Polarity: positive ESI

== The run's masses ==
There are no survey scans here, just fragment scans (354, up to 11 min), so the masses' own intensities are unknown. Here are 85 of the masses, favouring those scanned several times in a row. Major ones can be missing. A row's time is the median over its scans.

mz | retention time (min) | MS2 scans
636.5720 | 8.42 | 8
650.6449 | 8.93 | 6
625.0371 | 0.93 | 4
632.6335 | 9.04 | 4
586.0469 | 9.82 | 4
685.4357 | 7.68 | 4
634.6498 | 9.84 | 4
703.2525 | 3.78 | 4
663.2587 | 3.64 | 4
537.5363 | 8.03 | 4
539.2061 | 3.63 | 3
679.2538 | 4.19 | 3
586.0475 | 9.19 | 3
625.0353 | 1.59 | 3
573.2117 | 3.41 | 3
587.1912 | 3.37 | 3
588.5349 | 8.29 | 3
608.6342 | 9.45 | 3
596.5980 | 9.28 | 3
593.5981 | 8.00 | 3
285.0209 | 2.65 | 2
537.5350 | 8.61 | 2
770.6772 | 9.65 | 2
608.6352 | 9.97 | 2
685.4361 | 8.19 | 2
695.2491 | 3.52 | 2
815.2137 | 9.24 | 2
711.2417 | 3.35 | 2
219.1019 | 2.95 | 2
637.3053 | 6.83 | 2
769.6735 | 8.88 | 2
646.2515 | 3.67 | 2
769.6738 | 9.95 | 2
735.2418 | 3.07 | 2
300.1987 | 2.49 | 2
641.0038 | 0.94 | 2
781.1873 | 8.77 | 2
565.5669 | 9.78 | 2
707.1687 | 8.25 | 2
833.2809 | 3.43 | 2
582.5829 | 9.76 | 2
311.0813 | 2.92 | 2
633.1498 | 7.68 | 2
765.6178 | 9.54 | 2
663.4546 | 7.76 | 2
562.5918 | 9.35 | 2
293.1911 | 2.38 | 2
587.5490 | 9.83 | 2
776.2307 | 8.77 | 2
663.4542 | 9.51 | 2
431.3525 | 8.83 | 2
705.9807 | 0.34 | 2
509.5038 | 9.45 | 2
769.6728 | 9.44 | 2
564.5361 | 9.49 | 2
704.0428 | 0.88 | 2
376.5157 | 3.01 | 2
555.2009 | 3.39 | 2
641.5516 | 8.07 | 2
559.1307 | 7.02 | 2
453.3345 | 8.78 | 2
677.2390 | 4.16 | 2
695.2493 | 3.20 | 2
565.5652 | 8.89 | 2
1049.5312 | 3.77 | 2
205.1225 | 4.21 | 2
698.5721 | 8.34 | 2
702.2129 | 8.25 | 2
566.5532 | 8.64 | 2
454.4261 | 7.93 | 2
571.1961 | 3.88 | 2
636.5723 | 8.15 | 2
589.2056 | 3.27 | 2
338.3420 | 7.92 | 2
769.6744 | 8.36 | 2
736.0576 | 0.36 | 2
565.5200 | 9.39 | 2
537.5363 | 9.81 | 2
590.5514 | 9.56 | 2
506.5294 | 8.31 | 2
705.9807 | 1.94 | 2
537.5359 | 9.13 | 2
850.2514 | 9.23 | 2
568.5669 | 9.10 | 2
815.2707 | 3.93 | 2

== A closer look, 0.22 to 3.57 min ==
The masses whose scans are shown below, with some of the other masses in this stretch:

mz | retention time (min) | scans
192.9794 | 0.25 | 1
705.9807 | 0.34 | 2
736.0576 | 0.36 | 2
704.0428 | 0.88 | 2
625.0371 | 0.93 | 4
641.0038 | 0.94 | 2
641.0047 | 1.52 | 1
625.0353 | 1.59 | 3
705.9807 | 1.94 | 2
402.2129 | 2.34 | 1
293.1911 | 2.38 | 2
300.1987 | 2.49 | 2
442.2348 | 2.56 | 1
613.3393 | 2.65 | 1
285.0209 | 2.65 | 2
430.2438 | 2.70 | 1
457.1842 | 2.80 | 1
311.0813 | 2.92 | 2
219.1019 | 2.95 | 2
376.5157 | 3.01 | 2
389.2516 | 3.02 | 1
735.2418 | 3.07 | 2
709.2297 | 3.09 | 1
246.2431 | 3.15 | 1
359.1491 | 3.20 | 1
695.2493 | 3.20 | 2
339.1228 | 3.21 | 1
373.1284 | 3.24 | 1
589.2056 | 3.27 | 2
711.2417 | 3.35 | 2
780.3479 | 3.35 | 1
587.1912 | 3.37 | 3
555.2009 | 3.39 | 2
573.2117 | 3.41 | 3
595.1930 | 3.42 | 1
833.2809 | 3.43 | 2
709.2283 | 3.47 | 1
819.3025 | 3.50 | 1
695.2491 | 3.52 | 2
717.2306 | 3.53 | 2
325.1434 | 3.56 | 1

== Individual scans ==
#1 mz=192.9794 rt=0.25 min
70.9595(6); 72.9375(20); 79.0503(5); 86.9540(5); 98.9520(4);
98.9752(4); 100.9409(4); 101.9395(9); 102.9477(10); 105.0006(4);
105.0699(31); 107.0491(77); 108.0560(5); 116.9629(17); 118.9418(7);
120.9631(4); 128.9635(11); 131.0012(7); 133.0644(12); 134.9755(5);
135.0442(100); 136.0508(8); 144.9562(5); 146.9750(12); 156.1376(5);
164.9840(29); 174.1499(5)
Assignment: Neutral losses: CO to 164.9840, CH2O2 to 146.9750, CH2O2 + H2O to 128.9635. No formula scored well. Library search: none.

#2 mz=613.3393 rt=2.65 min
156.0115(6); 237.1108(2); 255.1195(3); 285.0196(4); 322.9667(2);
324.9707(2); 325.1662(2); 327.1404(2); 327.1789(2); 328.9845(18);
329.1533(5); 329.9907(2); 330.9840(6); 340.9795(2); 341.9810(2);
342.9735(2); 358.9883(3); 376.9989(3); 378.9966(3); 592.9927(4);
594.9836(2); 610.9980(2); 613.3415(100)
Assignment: Ion formula C26H54NaO14+; adduct and structure open. Another ion of the same compound would help confirm this.

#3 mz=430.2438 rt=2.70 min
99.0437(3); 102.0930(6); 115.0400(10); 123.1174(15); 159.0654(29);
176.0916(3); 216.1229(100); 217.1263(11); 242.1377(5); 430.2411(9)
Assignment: Likely COC(=O)CCC(=O)OCCN1C(C)(C)CC(OC(=O)CCC(=O)OC)CC1(C)C (C21H35NO8, [M+H]+). Class: Carboxylic acids and derivatives.
Annotated peaks: 430.2411: precursor; 216.1229: C10H18NO4+; 159.0654: C7H11O4+ (*CCOC(=O)CCC(=O)OC); 123.1174: C9H15+; 115.0400: C5H7O3+ (*C(=O)CCC(=O)OC)
Possible structures for C21H35NO8 [M+H]+ (probability): COC(=O)CCC(=O)OCCN1C(C)(C)CC(OC(=O)CCC(=O)OC)CC1(C)C, p=0.78; something else, p=0.22

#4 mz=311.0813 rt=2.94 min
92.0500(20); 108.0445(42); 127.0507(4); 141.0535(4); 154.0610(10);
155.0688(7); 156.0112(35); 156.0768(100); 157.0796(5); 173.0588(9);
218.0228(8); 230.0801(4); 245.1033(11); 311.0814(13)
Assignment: Likely Sulfadimethoxine, COc1cc(NS(=O)(=O)c2ccc(N)cc2)nc(OC)n1 (C12H14N4O4S, [M+H]+). Class: Benzene and substituted derivatives.
Annotated peaks: 311.0814: precursor; 245.1033: C12H13N4O2+ (H2O2S lost); 218.0228: C6H8N3O4S+ (*S(=O)(=O)Nc1cc(OC)nc(OC)n1); 156.0768: C6H10N3O2+ (*Nc1cc(OC)nc(OC)n1); 156.0112: C6H6NO2S+ (*S(=O)(=O)c1ccc(N)cc1); 154.0610: C6H8N3O2+ (*Nc1cc(OC)nc(OC)n1); 127.0507: C5H7N2O2+; 108.0445: C6H6NO+; 92.0500: C6H6N+ (*c1ccc(N)cc1)
Possible structures for C12H14N4O4S [M+H]+ (probability): Sulfadimethoxine, COc1cc(NS(=O)(=O)c2ccc(N)cc2)nc(OC)n1, p=0.79; sulphamoprine, COc1cc(OC)nc(NS(=O)(=O)c2ccc(N)cc2)n1, p=0.09; Sulfadoxine, COc1ncnc(NS(=O)(=O)c2ccc(N)cc2)c1OC, p=0.05; something else, p=0.07

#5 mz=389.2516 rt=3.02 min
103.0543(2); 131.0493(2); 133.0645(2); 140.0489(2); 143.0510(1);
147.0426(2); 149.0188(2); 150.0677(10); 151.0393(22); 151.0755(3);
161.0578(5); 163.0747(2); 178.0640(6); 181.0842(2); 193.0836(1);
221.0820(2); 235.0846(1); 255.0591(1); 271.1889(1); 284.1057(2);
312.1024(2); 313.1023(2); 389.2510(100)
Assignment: Small ions: 133.0645 C9H9O+, 103.0543 C8H7+. Ranked ion formulas (unconfirmed): C18H38NaO7+ 0.09. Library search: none.

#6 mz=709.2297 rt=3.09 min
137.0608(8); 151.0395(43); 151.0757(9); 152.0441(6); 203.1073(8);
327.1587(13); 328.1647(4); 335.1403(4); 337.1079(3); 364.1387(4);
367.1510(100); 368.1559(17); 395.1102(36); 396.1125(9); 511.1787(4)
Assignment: Tentative composition C40H37O12+. This spectrum alone may not be enough to confirm it.

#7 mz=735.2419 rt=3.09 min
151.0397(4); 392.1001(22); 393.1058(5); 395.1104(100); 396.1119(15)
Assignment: Tentative composition C40H40NaO12+. A better scan would help confirm this.
Annotated peaks: 395.1104: C20H20NaO7+; 151.0397: C8H7O3+
Possible structures for C20H20O6 [2M+Na]+ (probability): Conidendrin, COc1cc(C2c3cc(O)c(OC)cc3CC3C(=O)OCC32)ccc1O, p=0.16; something else, p=0.84

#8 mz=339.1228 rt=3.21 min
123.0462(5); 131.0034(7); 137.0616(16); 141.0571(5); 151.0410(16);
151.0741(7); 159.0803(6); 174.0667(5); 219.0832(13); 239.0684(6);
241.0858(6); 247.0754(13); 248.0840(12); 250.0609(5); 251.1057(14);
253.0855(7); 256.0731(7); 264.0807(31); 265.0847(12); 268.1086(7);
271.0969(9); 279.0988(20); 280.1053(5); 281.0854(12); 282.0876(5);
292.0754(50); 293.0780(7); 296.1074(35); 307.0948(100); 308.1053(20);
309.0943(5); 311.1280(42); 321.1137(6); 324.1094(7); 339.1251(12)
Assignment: Ion formula C20H19O5+; adduct and structure open. A better scan would help confirm this.

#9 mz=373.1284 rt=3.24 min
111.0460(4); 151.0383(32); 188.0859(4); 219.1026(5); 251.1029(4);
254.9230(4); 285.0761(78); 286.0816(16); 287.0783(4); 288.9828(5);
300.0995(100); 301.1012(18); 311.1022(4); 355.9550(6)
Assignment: Tentative composition C20H21O7+. Another ion of the same compound would help confirm this.
Annotated peaks: 300.0995: C17H16O5+•; 285.0761: C16H13O5+ (C4H8O2 lost); 219.1026: C13H15O3+; 151.0383: C8H7O3+

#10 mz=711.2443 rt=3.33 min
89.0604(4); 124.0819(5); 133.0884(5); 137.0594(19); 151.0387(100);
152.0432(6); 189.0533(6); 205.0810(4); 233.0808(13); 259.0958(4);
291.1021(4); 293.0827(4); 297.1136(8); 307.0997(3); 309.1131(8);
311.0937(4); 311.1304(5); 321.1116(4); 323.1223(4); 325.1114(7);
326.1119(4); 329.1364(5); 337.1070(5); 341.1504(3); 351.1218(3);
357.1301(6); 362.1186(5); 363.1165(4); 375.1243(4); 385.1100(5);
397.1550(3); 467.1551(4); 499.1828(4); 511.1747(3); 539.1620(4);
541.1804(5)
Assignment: Tentative composition C40H39O12+.
Annotated peaks: 375.1243: C23H19O5+; 337.1070: C20H17O5+; 309.1131: C19H17O4+; 297.1136: C18H17O4+; 233.0808: C13H13O4+; 151.0387: C8H7O3+; 137.0594: C8H9O2+; 89.0604: C4H9O2+

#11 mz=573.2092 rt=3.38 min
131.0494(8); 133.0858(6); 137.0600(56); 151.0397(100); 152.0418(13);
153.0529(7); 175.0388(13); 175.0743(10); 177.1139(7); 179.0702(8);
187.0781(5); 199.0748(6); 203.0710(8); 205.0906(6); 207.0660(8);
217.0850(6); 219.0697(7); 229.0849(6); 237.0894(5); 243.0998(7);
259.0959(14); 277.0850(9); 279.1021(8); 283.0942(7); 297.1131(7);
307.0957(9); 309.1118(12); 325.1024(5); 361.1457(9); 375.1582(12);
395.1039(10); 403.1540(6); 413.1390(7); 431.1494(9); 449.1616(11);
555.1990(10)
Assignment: Neutral losses: H2O to 555.1990. Small ions: 137.0600 C8H9O2+, 133.0858 C6H13O3+. No formula scored well. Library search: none.

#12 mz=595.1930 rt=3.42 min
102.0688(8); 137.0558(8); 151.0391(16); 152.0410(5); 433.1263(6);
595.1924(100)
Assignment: Tentative composition C33H32NaO9+. Another ion of the same compound would help confirm this.
Annotated peaks: 595.1924: precursor; 433.1263: C23H22NaO7+; 151.0391: C8H7O3+

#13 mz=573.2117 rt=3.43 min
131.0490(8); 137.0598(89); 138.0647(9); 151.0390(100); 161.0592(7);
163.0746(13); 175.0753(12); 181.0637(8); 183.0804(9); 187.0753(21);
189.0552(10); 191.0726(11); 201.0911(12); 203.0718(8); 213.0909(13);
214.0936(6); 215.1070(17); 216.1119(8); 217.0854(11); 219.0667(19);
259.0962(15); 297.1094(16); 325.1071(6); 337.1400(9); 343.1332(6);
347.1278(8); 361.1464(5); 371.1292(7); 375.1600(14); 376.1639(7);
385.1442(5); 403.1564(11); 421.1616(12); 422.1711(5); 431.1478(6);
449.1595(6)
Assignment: Tentative composition C33H33O9+.
Annotated peaks: 449.1595: C26H25O7+; 385.1442: C25H21O4+; 375.1600: C24H23O4+; 371.1292: C24H19O4+; 347.1278: C22H19O4+; 343.1332: C23H19O3+; 325.1071: C19H17O5+; 259.0962: C15H15O4+; 217.0854: C13H13O3+; 215.1070: C14H15O2+; 213.0909: C14H13O2+; 201.0911: C13H13O2+; 189.0552: C11H9O3+; 187.0753: C12H11O2+; 183.0804: C13H11O+; 175.0753: C11H11O2+; 163.0746: C10H11O2+; 161.0592: C10H9O2+; 151.0390: C8H7O3+; 137.0598: C8H9O2+; 131.0490: C9H7O+

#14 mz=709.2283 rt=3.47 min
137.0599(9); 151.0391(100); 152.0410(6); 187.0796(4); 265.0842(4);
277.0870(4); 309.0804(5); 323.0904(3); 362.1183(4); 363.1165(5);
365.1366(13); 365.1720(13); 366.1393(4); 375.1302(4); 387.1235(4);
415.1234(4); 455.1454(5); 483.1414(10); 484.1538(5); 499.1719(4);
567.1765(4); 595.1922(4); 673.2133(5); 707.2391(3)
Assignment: Likely formula C40H36O12 ([M+H]+, ion C40H37O12+).
Annotated peaks: 387.1235: C24H19O5+; 363.1165: C29H15+; 151.0391: C8H7O3+; 137.0599: C8H9O2+

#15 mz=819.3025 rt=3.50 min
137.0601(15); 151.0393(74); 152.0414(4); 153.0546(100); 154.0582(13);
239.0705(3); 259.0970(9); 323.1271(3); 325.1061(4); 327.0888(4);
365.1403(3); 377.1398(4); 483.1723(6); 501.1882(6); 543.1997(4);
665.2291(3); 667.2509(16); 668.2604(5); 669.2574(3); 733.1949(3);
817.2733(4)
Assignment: Small ions: 153.0546 C8H9O3+, 137.0601 C8H9O2+. No formula scored well. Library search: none.

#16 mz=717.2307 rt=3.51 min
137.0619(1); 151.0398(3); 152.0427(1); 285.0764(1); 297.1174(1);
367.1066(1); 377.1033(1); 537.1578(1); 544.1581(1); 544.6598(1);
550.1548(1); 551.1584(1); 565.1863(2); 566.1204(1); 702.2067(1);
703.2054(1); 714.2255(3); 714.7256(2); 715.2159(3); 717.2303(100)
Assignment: Ion formula C40H38NaO11+; adduct and structure open. Another ion of the same compound would help confirm this.

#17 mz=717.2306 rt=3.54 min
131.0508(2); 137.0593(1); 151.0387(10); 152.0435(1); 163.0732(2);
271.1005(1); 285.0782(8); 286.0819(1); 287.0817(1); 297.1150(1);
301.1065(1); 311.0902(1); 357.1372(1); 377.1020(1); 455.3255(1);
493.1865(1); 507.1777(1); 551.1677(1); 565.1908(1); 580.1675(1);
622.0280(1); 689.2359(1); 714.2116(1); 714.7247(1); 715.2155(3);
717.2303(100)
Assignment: Ion formula C40H38NaO11+; adduct and structure open. Another ion of the same compound would help confirm this.

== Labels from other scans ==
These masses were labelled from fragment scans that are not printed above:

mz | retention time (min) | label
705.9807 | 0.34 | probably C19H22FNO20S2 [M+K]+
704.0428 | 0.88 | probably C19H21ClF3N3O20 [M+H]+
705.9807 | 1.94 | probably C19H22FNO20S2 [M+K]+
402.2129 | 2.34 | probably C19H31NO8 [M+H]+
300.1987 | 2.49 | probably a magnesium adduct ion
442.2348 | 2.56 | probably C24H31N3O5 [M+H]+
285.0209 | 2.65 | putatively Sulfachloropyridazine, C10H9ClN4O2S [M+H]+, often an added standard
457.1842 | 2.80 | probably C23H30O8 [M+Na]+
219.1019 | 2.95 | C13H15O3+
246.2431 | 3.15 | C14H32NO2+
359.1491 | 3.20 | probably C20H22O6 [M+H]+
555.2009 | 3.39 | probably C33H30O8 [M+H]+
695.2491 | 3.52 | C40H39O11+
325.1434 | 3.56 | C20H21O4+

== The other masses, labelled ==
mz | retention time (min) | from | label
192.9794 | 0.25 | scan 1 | unassigned
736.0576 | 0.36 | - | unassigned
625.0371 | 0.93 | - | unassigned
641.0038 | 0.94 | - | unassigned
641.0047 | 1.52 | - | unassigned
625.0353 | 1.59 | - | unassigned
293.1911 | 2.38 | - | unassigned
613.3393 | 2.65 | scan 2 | probably C26H54NaO14+
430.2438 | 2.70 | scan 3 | likely COC(=O)CCC(=O)OCCN1C(C)(C)CC(OC(=O)CCC(=O)OC)CC1(C)C, C21H35NO8 [M+H]+, usually a lab contaminant
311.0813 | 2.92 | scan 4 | likely Sulfadimethoxine, C12H14N4O4S [M+H]+, often an added standard
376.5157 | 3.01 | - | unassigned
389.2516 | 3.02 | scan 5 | unassigned
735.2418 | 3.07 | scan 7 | tentatively C40H40NaO12+
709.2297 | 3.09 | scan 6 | tentatively C40H37O12+
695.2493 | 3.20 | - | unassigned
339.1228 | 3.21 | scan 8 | probably C20H19O5+
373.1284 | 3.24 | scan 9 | tentatively C20H21O7+
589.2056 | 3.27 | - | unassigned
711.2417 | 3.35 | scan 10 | tentatively C40H39O12+
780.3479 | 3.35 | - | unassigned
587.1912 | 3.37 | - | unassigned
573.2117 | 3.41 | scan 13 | tentatively C33H33O9+
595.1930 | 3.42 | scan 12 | tentatively C33H32NaO9+
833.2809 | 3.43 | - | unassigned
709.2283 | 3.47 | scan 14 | probably C40H36O12 [M+H]+
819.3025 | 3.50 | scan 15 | unassigned
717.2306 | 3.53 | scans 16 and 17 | probably C40H38NaO11+